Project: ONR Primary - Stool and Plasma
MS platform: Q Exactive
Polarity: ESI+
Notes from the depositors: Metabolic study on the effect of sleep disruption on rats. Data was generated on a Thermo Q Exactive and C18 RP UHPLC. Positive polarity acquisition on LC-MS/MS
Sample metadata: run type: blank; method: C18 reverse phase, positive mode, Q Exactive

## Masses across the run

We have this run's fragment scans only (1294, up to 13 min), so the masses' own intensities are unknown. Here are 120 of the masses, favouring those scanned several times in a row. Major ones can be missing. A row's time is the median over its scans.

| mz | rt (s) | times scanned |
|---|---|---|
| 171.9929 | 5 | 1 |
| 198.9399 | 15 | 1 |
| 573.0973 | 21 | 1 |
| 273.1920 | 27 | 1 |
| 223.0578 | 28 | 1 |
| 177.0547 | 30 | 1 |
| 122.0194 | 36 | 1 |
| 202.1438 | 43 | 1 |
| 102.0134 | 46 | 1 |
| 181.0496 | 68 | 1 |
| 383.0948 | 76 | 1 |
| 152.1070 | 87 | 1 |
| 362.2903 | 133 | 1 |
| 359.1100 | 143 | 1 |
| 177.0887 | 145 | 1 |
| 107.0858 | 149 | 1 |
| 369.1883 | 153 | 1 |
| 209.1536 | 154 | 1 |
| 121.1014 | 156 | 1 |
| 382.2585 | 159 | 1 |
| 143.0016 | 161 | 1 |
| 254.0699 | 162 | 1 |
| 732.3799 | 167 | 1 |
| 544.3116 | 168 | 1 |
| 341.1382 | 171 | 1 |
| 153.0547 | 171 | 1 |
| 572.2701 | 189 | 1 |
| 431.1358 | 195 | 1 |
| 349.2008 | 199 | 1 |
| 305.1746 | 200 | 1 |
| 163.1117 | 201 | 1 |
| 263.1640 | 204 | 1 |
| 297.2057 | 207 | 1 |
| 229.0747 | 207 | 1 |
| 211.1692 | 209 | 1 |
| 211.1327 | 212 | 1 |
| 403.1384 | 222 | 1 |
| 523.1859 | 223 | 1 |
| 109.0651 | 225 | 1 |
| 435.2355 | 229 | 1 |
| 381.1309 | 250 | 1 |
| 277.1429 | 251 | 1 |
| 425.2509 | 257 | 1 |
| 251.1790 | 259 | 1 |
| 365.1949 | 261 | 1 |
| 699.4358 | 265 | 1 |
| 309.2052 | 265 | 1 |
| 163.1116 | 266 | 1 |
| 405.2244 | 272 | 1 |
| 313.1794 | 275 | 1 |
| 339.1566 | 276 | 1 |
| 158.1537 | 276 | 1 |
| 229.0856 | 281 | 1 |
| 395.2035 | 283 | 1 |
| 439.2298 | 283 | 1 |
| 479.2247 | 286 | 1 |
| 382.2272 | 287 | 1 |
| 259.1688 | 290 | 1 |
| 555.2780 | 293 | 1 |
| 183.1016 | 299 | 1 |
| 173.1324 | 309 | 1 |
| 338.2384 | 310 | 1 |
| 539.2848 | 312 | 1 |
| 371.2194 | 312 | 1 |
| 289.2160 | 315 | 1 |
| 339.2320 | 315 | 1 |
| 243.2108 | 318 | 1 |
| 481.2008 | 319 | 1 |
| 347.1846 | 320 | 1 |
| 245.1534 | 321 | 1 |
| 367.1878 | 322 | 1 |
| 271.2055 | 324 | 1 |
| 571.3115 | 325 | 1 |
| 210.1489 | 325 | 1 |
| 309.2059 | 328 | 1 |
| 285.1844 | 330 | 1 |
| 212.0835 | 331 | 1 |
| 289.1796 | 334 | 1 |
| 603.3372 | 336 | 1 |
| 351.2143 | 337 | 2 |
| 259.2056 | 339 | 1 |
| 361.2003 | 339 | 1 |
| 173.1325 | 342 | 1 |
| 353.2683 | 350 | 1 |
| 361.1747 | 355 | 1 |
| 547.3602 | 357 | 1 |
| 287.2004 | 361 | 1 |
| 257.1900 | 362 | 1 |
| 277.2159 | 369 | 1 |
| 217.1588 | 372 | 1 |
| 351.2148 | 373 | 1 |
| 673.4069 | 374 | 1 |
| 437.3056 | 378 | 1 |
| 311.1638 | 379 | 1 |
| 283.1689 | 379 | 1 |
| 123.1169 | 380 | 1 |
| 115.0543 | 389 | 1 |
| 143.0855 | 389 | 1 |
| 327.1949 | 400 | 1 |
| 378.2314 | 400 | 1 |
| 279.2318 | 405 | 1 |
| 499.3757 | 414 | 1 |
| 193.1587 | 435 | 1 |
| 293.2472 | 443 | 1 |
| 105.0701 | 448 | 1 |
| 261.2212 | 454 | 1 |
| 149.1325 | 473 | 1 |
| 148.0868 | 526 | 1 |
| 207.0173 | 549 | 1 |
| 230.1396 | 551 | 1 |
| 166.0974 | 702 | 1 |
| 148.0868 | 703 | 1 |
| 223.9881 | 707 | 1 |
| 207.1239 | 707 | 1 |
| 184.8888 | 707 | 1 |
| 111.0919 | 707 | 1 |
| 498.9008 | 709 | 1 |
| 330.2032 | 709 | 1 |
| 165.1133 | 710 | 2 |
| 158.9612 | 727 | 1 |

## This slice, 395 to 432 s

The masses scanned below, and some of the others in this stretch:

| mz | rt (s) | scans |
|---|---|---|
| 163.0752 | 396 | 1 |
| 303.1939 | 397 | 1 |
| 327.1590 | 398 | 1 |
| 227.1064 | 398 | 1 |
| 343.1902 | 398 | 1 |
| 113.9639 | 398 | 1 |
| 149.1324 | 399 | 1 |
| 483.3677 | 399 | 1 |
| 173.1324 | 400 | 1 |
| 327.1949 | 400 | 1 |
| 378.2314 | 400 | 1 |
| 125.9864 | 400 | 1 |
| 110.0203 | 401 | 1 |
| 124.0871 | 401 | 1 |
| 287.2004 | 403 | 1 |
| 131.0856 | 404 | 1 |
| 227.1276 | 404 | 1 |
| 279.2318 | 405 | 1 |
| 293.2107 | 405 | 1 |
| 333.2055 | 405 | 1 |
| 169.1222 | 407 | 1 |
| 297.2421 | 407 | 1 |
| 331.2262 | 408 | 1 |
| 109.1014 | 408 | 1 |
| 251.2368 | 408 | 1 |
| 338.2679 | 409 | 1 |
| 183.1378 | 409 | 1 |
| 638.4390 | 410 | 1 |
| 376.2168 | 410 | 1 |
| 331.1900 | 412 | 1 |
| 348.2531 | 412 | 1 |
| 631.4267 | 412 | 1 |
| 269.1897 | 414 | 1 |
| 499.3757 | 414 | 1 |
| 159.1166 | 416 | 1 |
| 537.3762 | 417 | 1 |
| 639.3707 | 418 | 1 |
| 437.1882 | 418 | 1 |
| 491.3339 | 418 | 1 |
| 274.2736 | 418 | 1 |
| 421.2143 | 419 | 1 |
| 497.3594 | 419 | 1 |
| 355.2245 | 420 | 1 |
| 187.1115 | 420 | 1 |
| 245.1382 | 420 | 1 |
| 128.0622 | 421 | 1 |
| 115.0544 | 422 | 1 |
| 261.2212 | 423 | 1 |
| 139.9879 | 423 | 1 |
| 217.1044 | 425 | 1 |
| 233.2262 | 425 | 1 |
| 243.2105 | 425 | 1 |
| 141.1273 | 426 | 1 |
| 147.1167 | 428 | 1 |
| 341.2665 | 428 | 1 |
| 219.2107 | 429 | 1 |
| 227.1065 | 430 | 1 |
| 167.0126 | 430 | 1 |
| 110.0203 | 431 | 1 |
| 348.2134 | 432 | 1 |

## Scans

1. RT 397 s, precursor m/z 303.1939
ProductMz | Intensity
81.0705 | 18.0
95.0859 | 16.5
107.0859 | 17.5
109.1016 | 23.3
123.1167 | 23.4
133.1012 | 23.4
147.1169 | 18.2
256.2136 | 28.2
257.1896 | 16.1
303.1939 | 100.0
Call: Neutral losses: CH2O2 to 257.1896. Low-mass fragments fit 147.1169 C11H15+, 133.1012 C10H13+, 123.1167 C9H15+, 109.1016 C8H13+, 107.0859 C8H11+, 95.0859 C7H11+, 81.0705 C6H9+.

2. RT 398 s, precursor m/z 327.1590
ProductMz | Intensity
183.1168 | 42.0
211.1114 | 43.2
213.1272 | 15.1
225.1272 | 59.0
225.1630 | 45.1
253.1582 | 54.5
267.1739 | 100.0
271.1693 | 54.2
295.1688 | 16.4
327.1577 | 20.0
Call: Ion formula C20H23O4+; adduct and structure open.
Fragment ions:
- m/z 183.1168 C14H15+
- m/z 211.1114 C15H15O+
- m/z 213.1272 C15H17O+
- m/z 225.1272 C16H17O+
- m/z 253.1582 C18H21O+ (loss of C2H2O3)
- m/z 271.1693 C18H23O2+ (loss of C2O2)
- m/z 327.1577 C20H23O4+ precursor

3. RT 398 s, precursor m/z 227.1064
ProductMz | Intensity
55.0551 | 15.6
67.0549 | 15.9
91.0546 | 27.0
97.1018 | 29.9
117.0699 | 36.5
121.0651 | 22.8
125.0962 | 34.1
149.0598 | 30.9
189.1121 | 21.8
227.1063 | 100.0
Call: Ion C15H15O2+, likely [M+H]+ of C15H14O2; structure open.
Fragment ions:
- m/z 55.0551 C4H7+
- m/z 67.0549 C5H7+
- m/z 91.0546 C7H7+
- m/z 117.0699 C9H9+
- m/z 121.0651 C8H9O+
- m/z 149.0598 C9H9O2+ (loss of C6H6)
- m/z 227.1063 C15H15O2+ precursor
Possible structures for C15H14O2 [M+H]+ (probability):
- 0.37 Pinosylvin methyl ether, COc1cc(O)cc(C=Cc2ccccc2)c1
- 0.04 2-methyl-2-phenyl-3H-1-benzofuran-5-ol, CC1(c2ccccc2)Cc2cc(O)ccc2O1
- 0.04 4-[(1S)-1-phenylprop-2-enyl]benzene-1,3-diol, C=CC(c1ccccc1)c1ccc(O)cc1O
- 0.55 not listed

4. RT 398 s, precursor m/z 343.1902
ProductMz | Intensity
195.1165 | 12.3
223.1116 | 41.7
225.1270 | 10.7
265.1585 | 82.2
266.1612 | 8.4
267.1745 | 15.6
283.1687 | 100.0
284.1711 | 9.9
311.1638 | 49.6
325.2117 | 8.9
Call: Ion formula C21H27O4+; adduct and structure open.
Fragment ions:
- m/z 195.1165 C15H15+
- m/z 223.1116 C16H15O+
- m/z 225.1270 C16H17O+
- m/z 265.1585 C19H21O+ (loss of C2H6O3)
- m/z 267.1745 C19H23O+ (loss of C2H4O3)
- m/z 283.1687 C19H23O2+ (loss of C2H4O2)
- m/z 311.1638 C20H23O3+ (loss of CH4O)

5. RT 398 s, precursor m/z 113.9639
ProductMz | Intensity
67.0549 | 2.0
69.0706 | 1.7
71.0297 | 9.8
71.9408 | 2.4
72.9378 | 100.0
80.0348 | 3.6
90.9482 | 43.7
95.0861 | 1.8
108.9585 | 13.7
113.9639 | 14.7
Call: Likely iron adduct ion: FeC2H4NO+.

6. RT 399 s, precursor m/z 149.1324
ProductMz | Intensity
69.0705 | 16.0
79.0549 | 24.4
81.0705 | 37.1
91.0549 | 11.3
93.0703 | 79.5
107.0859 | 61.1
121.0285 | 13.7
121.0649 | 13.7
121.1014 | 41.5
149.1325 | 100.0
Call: Ion formula C11H17+; adduct and structure open.
Fragment ions:
- m/z 69.0705 C5H9+ (loss of C6H8)
- m/z 79.0549 C6H7+ (loss of C5H10)
- m/z 81.0705 C6H9+ (loss of C5H8)
- m/z 91.0549 C7H7+ (loss of C4H10)
- m/z 93.0703 C7H9+ (loss of C4H8)
- m/z 107.0859 C8H11+ (loss of C3H6)
- m/z 121.1014 C9H13+ (loss of C2H4)
- m/z 149.1325 C11H17+ precursor

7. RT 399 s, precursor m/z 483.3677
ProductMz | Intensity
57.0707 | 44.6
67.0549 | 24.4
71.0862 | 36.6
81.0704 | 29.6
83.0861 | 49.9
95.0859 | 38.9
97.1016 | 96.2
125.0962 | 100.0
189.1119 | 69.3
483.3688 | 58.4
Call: Candidate ion formulas, none certain: C28H51O6+, score 0.71. The first would be C28H50O6 as [M+H]+. If C28H51O6+: peaks explained: 189.1119 C9H17O4+, 125.0962 C8H13O+, 97.1016 C7H13+, 95.0859 C7H11+, 83.0861 C6H11+, 81.0704 C6H9+, 71.0862 C5H11+, 67.0549 C5H7+, 57.0707 C4H9+.

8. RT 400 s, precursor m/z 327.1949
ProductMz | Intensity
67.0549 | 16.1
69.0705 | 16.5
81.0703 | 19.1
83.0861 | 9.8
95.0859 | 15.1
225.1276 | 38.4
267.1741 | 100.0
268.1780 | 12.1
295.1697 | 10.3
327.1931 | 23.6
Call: Tentative composition C21H27O3+.
Fragment ions:
- m/z 67.0549 C5H7+
- m/z 69.0705 C5H9+
- m/z 81.0703 C6H9+
- m/z 83.0861 C6H11+
- m/z 95.0859 C7H11+
- m/z 225.1276 C16H17O+
- m/z 267.1741 C19H23O+ (loss of C2H4O2)
- m/z 295.1697 C20H23O2+ (loss of CH4O)
- m/z 327.1931 C21H27O3+ precursor

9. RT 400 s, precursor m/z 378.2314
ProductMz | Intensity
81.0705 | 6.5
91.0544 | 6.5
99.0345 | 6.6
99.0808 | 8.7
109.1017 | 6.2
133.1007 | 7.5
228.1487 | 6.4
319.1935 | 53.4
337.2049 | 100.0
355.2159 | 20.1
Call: Low-mass fragments fit 109.1017 C8H13+, 99.0808 C6H11O+, 91.0544 C7H7+. Candidate ion formulas, none certain: C18H36NO5S+, score 0.10.

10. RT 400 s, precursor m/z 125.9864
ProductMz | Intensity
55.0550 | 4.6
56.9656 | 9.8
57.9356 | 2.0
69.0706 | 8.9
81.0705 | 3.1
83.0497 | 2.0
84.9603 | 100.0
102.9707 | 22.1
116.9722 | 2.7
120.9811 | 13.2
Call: Likely calcium adduct ion: CaC3H4NO2+.

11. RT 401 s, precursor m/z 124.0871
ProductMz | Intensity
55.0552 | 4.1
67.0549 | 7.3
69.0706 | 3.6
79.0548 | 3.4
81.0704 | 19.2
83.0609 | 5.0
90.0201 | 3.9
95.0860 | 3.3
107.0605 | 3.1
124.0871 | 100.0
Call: Ion C6H10N3+, likely [M+H]+ of C6H9N3; structure open.

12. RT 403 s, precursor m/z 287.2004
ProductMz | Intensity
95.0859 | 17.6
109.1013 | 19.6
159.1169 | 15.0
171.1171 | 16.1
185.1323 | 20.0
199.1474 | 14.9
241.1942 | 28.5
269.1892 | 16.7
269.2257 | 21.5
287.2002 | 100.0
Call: Ion formula C19H27O2+; adduct and structure open.
Fragment ions:
- m/z 95.0859 C7H11+
- m/z 109.1013 C8H13+
- m/z 159.1169 C12H15+
- m/z 171.1171 C13H15+
- m/z 185.1323 C14H17+
- m/z 287.2002 C19H27O2+ precursor

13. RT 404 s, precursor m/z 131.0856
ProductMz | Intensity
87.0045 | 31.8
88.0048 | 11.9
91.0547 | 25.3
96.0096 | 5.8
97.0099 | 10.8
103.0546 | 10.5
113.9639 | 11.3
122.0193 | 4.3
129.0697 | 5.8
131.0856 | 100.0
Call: Tentative composition C10H11+.

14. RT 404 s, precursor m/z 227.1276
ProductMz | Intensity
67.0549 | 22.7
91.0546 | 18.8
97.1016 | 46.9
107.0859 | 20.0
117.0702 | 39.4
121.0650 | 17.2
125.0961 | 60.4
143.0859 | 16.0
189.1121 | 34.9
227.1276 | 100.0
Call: Ion formula C12H19O4+; adduct and structure open.
Fragment ions:
- m/z 67.0549 C5H7+
- m/z 91.0546 C7H7+
- m/z 97.1016 C7H13+
- m/z 107.0859 C8H11+
- m/z 117.0702 C9H9+
- m/z 121.0650 C8H9O+
- m/z 125.0961 C8H13O+
- m/z 143.0859 C11H11+
- m/z 189.1121 C9H17O4+ (loss of C3H2)
- m/z 227.1276 C12H19O4+ precursor

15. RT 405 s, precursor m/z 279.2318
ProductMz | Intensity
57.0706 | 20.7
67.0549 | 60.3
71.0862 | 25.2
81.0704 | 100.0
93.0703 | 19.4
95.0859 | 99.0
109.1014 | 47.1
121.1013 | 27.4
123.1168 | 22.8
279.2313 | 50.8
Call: Ion formula C18H31O2+; adduct and structure open. Class: Fatty Acyls.
Fragment ions:
- m/z 57.0706 C4H9+
- m/z 67.0549 C5H7+
- m/z 71.0862 C5H11+
- m/z 81.0704 C6H9+
- m/z 93.0703 C7H9+
- m/z 95.0859 C7H11+
- m/z 109.1014 C8H13+
- m/z 121.1013 C9H13+
- m/z 123.1168 C9H15+
- m/z 279.2313 C18H31O2+ precursor

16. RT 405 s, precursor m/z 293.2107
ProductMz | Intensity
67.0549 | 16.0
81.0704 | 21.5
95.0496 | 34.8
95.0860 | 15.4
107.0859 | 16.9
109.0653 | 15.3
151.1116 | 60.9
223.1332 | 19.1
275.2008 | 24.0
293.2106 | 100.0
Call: Ion formula C18H29O3+; adduct and structure open.
Fragment ions:
- m/z 67.0549 C5H7+
- m/z 81.0704 C6H9+
- m/z 95.0496 C6H7O+
- m/z 95.0860 C7H11+
- m/z 107.0859 C8H11+
- m/z 109.0653 C7H9O+
- m/z 151.1116 C10H15O+
- m/z 223.1332 C13H19O3+ (loss of C5H10)
- m/z 275.2008 C18H27O2+ (loss of H2O)
- m/z 293.2106 C18H29O3+ precursor

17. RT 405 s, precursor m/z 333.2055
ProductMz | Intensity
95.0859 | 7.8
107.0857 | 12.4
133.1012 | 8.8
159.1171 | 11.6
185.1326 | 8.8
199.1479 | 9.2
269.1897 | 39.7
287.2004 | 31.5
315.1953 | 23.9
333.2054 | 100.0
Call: Ion C20H29O4+, likely [M+H]+ of C20H28O4; structure open.
Fragment ions:
- m/z 95.0859 C7H11+
- m/z 107.0857 C8H11+
- m/z 133.1012 C10H13+
- m/z 159.1171 C12H15+
- m/z 185.1326 C14H17+
- m/z 199.1479 C15H19+
- m/z 269.1897 C19H25O+ (loss of CH2O2 + H2O)
- m/z 287.2004 C19H27O2+ (loss of CH2O2)
- m/z 315.1953 C20H27O3+ (loss of H2O)
- m/z 333.2054 C20H29O4+ precursor

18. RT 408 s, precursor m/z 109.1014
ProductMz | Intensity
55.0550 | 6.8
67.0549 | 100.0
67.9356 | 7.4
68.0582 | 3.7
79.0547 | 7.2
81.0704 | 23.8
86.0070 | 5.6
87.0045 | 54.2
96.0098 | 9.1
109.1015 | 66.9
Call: Ion formula C8H13+; adduct and structure open.
Fragment ions:
- m/z 55.0550 C4H7+ (loss of C4H6)
- m/z 67.0549 C5H7+ (loss of C3H6)
- m/z 79.0547 C6H7+ (loss of C2H6)
- m/z 81.0704 C6H9+ (loss of C2H4)
- m/z 109.1015 C8H13+ precursor

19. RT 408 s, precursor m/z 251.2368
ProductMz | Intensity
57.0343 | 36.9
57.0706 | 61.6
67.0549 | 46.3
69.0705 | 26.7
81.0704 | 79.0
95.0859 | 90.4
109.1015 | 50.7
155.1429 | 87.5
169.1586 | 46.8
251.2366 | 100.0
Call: Ion formula C17H31O+; adduct and structure open.
Fragment ions:
- m/z 57.0343 C3H5O+
- m/z 57.0706 C4H9+
- m/z 67.0549 C5H7+
- m/z 69.0705 C5H9+
- m/z 81.0704 C6H9+
- m/z 95.0859 C7H11+
- m/z 109.1015 C8H13+
- m/z 155.1429 C10H19O+ (loss of C7H12)
- m/z 169.1586 C11H21O+ (loss of C6H10)
- m/z 251.2366 C17H31O+ precursor

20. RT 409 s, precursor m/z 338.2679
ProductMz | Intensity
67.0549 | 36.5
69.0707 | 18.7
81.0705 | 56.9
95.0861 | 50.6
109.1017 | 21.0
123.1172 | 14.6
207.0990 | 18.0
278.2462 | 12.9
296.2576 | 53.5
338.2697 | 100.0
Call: Ion formula C20H36NO3+; adduct and structure open.
Fragment ions:
- m/z 67.0549 C5H7+
- m/z 69.0707 C5H9+
- m/z 81.0705 C6H9+
- m/z 95.0861 C7H11+
- m/z 109.1017 C8H13+
- m/z 123.1172 C9H15+
- m/z 338.2697 C20H36NO3+ precursor

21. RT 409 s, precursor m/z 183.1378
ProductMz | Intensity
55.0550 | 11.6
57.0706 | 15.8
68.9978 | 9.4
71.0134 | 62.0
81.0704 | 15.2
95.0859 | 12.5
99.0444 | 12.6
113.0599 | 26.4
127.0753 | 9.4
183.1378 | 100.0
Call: Ion C11H19O2+, likely [M+H]+ of C11H18O2; structure open.
Fragment ions:
- m/z 55.0550 C4H7+
- m/z 57.0706 C4H9+
- m/z 68.9978 C3HO2+
- m/z 71.0134 C3H3O2+
- m/z 81.0704 C6H9+
- m/z 95.0859 C7H11+ (loss of C4H8O2)
- m/z 99.0444 C5H7O2+ (loss of C6H12)
- m/z 113.0599 C6H9O2+ (loss of C5H10)
- m/z 127.0753 C7H11O2+ (loss of C4H8)
- m/z 183.1378 C11H19O2+ precursor
Possible structures for C11H18O2 [M+H]+ (probability):
- 0.18 2-hexyl-2,3-dihydropyran-4-one, CCCCCCC1CC(=O)C=CO1
- 0.04 4-hexyl-3-hydroxycyclopent-2-en-1-one, CCCCCCC1CC(=O)C=C1O
- 0.04 3-methyl-2-pentyl-2,3-dihydropyran-4-one, CCCCCC1OC=CC(=O)C1C
- 0.04 2-methyl-2-pentyl-3H-pyran-4-one, CCCCCC1(C)CC(=O)C=CO1
- 0.70 not listed

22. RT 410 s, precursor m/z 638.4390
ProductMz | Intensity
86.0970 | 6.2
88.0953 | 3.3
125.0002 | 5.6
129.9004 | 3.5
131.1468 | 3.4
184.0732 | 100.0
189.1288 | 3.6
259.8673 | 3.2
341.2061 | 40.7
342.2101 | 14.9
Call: A weak lead: PC O-24:1;O2, C32H64NO9P, [M+H]+.
Fragment ions:
- m/z 86.0970 C5H12N+
- m/z 125.0002 C2H6O4P+
- m/z 184.0732 C5H15NO4P+

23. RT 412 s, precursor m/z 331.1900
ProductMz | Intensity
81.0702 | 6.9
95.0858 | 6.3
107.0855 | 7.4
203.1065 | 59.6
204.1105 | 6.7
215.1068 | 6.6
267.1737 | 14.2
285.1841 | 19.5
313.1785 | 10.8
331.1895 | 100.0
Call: Ion C20H27O4+, likely [M+H]+ of C20H26O4; structure open.
Fragment ions:
- m/z 81.0702 C6H9+
- m/z 95.0858 C7H11+
- m/z 107.0855 C8H11+
- m/z 203.1065 C13H15O2+
- m/z 215.1068 C14H15O2+
- m/z 331.1895 C20H27O4+ precursor

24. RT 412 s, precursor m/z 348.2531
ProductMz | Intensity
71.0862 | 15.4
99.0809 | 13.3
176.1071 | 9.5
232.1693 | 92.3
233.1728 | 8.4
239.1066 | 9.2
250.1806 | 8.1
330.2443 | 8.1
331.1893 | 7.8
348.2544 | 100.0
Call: Ion formula C21H34NO3+; adduct and structure open.
Fragment ions:
- m/z 71.0862 C5H11+
- m/z 99.0809 C6H11O+
- m/z 176.1071 C11H14NO+
- m/z 232.1693 C15H22NO+
- m/z 250.1806 C15H24NO2+ (loss of C6H10O)
- m/z 330.2443 C21H32NO2+ (loss of H2O)
- m/z 348.2544 C21H34NO3+ precursor

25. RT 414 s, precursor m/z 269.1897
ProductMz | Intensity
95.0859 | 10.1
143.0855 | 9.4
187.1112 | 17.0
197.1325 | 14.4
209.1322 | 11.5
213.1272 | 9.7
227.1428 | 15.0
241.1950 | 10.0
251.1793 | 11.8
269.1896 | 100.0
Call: Ion formula C19H25O+; adduct and structure open.
Fragment ions:
- m/z 95.0859 C7H11+
- m/z 143.0855 C11H11+
- m/z 187.1112 C13H15O+ (loss of C6H10)
- m/z 197.1325 C15H17+ (loss of C4H8O)
- m/z 209.1322 C16H17+ (loss of C3H8O)
- m/z 213.1272 C15H17O+ (loss of C4H8)
- m/z 227.1428 C16H19O+ (loss of C3H6)
- m/z 241.1950 C18H25+ (loss of CO)
- m/z 251.1793 C19H23+ (loss of H2O)
- m/z 269.1896 C19H25O+ precursor

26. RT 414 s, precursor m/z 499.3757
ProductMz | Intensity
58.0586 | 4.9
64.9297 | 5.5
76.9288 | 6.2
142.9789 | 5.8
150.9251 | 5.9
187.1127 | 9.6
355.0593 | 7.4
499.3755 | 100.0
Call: Tentative composition C30H52NaO4+.

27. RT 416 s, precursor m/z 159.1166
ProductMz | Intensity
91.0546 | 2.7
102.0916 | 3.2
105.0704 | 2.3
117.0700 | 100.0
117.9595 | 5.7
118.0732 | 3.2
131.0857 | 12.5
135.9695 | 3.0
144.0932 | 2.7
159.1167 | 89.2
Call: Ion formula C12H15+; adduct and structure open.
Fragment ions:
- m/z 117.0700 C9H9+ (loss of C3H6)
- m/z 131.0857 C10H11+ (loss of C2H4)
- m/z 159.1167 C12H15+ precursor

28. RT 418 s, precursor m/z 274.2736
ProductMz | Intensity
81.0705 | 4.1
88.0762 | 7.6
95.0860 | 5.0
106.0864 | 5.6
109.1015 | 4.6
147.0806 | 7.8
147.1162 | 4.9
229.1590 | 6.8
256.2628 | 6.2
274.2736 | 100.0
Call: Tentative composition C16H36NO2+.

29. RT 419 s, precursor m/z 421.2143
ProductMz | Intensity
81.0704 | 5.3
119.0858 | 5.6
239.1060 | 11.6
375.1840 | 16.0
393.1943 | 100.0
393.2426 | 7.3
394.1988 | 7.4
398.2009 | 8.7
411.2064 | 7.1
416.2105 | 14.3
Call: Low-mass fragments fit 119.0858 C9H11+, 81.0704 C6H9+.

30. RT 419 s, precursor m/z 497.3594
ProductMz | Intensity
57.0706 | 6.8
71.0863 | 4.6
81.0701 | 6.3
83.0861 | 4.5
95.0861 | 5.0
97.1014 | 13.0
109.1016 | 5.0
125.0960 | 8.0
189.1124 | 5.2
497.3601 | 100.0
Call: Tentative composition C30H50NaO4+. A better scan would help confirm this.
Fragment ions:
- m/z 57.0706 C4H9+
- m/z 71.0863 C5H11+
- m/z 81.0701 C6H9+
- m/z 83.0861 C6H11+
- m/z 95.0861 C7H11+
- m/z 97.1014 C7H13+
- m/z 109.1016 C8H13+
- m/z 125.0960 C8H13O+
- m/z 189.1124 C9H17O4+
- m/z 497.3601 C30H50NaO4+ precursor
Possible structures for C30H50O4 [M+Na]+ (probability):
- 0.05 CC(C)=CCCC(C)=CCCC(C)=CCCC=C(C)CCC=C(C)CCC=C(CO)C(O)(O)O
- 0.05 CC(C)=CCCC(C)=CC(O)CC(C)=CCCC1(C)C(CCCO)C(=C(C)C=O)CCC1(C)O
- 0.90 not listed

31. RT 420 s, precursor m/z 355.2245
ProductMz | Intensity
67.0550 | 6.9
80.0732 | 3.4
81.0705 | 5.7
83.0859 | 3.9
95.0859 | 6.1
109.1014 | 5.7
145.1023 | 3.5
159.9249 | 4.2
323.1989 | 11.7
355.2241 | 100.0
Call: Ion C21H32NaO3+, likely [M+Na]+ of C21H32O3; structure open.
Fragment ions:
- m/z 67.0550 C5H7+
- m/z 81.0705 C6H9+
- m/z 83.0859 C6H11+
- m/z 95.0859 C7H11+
- m/z 109.1014 C8H13+
- m/z 145.1023 C11H13+
- m/z 323.1989 C20H28NaO2+ (loss of CH4O)
- m/z 355.2241 C21H32NaO3+ precursor

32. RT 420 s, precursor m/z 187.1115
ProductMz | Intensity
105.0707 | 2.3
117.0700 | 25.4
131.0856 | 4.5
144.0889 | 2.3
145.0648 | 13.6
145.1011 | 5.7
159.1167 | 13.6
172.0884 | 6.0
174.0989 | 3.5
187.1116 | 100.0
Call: Ion formula C13H15O+; adduct and structure open.
Fragment ions:
- m/z 105.0707 C8H9+ (loss of C5H6O)
- m/z 117.0700 C9H9+ (loss of C4H6O)
- m/z 131.0856 C10H11+ (loss of C3H4O)
- m/z 145.0648 C10H9O+ (loss of C3H6)
- m/z 145.1011 C11H13+ (loss of C2H2O)
- m/z 159.1167 C12H15+ (loss of CO)
- m/z 172.0884 C12H12O+•
- m/z 187.1116 C13H15O+ precursor

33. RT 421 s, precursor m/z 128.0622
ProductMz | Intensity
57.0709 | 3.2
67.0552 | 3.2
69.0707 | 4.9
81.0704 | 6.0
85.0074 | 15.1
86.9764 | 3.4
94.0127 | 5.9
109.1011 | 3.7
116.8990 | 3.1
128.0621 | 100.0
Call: Unknown.

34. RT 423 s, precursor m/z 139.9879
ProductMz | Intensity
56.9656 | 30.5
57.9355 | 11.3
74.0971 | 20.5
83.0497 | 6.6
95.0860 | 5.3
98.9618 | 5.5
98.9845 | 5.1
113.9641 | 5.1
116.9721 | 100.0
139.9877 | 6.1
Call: Unknown.

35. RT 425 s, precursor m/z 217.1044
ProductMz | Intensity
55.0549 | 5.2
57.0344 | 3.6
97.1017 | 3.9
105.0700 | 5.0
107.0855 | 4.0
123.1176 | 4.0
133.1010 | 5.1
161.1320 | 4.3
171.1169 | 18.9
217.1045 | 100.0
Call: Reads as inorganic or metal-containing ion. A better scan would help confirm this.

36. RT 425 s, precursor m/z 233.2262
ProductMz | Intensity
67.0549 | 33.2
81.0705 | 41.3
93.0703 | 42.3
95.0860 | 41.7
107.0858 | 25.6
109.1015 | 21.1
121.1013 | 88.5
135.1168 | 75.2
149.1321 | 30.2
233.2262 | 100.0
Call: Ion formula C17H29+; adduct and structure open.
Fragment ions:
- m/z 67.0549 C5H7+
- m/z 81.0705 C6H9+
- m/z 93.0703 C7H9+
- m/z 95.0860 C7H11+
- m/z 107.0858 C8H11+
- m/z 109.1015 C8H13+
- m/z 121.1013 C9H13+
- m/z 135.1168 C10H15+ (loss of C7H14)
- m/z 149.1321 C11H17+ (loss of C6H12)
- m/z 233.2262 C17H29+ precursor

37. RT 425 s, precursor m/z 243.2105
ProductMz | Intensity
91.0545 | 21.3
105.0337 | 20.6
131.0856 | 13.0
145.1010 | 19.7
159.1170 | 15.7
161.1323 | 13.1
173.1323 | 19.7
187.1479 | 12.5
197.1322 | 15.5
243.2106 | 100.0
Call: Ion formula C18H27+; adduct and structure open.
Fragment ions:
- m/z 91.0545 C7H7+
- m/z 131.0856 C10H11+
- m/z 145.1010 C11H13+ (loss of C7H14)
- m/z 159.1170 C12H15+ (loss of C6H12)
- m/z 161.1323 C12H17+ (loss of C6H10)
- m/z 173.1323 C13H17+ (loss of C5H10)
- m/z 187.1479 C14H19+ (loss of C4H8)
- m/z 243.2106 C18H27+ precursor

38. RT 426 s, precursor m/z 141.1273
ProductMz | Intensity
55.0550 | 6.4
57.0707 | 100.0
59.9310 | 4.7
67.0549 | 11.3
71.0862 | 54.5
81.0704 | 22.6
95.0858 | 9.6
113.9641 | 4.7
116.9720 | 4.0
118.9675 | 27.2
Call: Ion formula C9H17O+; adduct and structure open.
Fragment ions:
- m/z 55.0550 C4H7+ (loss of C5H10O)
- m/z 57.0707 C4H9+ (loss of C5H8O)
- m/z 67.0549 C5H7+ (loss of C4H10O)
- m/z 71.0862 C5H11+ (loss of C4H6O)
- m/z 81.0704 C6H9+ (loss of C3H8O)
- m/z 95.0858 C7H11+ (loss of C2H6O)

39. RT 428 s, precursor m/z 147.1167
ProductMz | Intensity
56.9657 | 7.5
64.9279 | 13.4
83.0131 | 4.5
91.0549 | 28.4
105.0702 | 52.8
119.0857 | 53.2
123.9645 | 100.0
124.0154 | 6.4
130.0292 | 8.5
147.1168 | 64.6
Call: Tentative composition C11H15+.
Fragment ions:
- m/z 91.0549 C7H7+ (loss of C4H8)
- m/z 105.0702 C8H9+ (loss of C3H6)
- m/z 119.0857 C9H11+ (loss of C2H4)
- m/z 147.1168 C11H15+ precursor

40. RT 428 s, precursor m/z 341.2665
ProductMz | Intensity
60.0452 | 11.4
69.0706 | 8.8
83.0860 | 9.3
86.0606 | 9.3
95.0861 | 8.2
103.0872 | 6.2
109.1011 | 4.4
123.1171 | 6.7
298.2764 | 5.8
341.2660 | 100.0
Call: Ion formula C18H38NaO4+; adduct and structure open. Another ion of the same compound would help confirm this.

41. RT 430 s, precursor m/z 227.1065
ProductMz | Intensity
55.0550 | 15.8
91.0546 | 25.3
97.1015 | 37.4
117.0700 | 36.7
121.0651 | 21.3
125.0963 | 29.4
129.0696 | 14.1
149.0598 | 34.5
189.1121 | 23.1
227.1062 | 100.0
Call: Ion C15H15O2+, likely [M+H]+ of C15H14O2; structure open.
Fragment ions:
- m/z 55.0550 C4H7+
- m/z 91.0546 C7H7+
- m/z 117.0700 C9H9+
- m/z 121.0651 C8H9O+
- m/z 129.0696 C10H9+ (loss of C5H6O2)
- m/z 149.0598 C9H9O2+ (loss of C6H6)
- m/z 227.1062 C15H15O2+ precursor
Possible structures for C15H14O2 [M+H]+ (probability):
- 0.37 Pinosylvin methyl ether, COc1cc(O)cc(C=Cc2ccccc2)c1
- 0.04 2-methyl-2-phenyl-3H-1-benzofuran-5-ol, CC1(c2ccccc2)Cc2cc(O)ccc2O1
- 0.04 4-[(1S)-1-phenylprop-2-enyl]benzene-1,3-diol, C=CC(c1ccccc1)c1ccc(O)cc1O
- 0.55 not listed

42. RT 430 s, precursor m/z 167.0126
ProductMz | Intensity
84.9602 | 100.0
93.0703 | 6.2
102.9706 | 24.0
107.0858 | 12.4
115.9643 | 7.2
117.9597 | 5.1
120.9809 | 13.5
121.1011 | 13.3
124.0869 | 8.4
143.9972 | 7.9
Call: Reads as inorganic or metal-containing ion. A better scan would help confirm this.

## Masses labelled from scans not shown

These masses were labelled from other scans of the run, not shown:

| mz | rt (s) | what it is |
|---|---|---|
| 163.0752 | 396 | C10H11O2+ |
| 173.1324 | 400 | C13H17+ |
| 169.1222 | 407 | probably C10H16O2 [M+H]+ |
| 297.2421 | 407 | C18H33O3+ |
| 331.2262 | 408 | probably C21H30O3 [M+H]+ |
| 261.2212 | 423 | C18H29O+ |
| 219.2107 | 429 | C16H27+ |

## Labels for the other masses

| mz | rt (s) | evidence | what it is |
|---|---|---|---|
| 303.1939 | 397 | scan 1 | unknown |
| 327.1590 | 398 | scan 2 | C20H23O4+ |
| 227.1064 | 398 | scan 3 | probably C15H14O2 [M+H]+ |
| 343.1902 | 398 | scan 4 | C21H27O4+ |
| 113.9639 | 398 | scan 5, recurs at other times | probably an iron adduct ion (perhaps background, or a peak's tail) |
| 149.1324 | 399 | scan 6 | C11H17+ |
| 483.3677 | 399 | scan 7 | unknown |
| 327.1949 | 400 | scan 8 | tentatively C21H27O3+ |
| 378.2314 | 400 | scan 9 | unknown |
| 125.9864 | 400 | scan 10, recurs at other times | probably a calcium adduct ion (perhaps background, or a peak's tail) |
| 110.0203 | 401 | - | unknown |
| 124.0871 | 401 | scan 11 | probably C6H9N3 [M+H]+ |
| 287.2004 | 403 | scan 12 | C19H27O2+ |
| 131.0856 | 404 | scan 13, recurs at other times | tentatively C10H11+ (perhaps background, or a peak's tail) |
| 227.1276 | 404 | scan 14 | C12H19O4+ |
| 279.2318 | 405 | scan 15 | C18H31O2+ |
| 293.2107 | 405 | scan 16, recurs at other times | C18H29O3+ (perhaps background, or a peak's tail) |
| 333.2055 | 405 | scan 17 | probably C20H28O4 [M+H]+ |
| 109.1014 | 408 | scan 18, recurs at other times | C8H13+ (perhaps background, or a peak's tail) |
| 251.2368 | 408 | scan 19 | C17H31O+ |
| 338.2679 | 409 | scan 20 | C20H36NO3+ |
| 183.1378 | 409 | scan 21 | probably C11H18O2 [M+H]+ |
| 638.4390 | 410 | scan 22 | tentatively PC O-24:1;O2, C32H64NO9P [M+H]+ |
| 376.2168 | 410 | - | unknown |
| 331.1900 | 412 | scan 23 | probably C20H26O4 [M+H]+ |
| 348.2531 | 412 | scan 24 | C21H34NO3+ |
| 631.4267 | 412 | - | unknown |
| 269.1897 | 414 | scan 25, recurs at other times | C19H25O+ (perhaps background, or a peak's tail) |
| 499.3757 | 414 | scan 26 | tentatively C30H52NaO4+ |
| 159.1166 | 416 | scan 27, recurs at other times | C12H15+ (perhaps background, or a peak's tail) |
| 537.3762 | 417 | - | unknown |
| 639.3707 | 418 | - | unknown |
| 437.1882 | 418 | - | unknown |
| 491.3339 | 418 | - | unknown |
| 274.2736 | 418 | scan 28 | tentatively C16H36NO2+ |
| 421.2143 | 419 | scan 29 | unknown |
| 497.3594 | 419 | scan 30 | tentatively C30H50NaO4+ |
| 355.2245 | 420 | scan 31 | probably C21H32O3 [M+Na]+ |
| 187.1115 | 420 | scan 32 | C13H15O+ |
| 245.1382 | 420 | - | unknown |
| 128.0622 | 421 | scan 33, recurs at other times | unknown (perhaps background, or a peak's tail) |
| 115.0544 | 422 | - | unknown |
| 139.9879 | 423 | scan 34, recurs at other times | unknown (perhaps background, or a peak's tail) |
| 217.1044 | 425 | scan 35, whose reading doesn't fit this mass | unknown |
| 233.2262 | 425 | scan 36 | C17H29+ |
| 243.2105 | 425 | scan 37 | C18H27+ |
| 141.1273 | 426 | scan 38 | C9H17O+ |
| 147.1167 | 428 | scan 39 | tentatively C11H15+ |
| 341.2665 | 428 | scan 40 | probably C18H38NaO4+ |
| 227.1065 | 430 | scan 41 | probably C15H14O2 [M+H]+ |
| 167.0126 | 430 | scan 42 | probably an inorganic or metal-containing ion |
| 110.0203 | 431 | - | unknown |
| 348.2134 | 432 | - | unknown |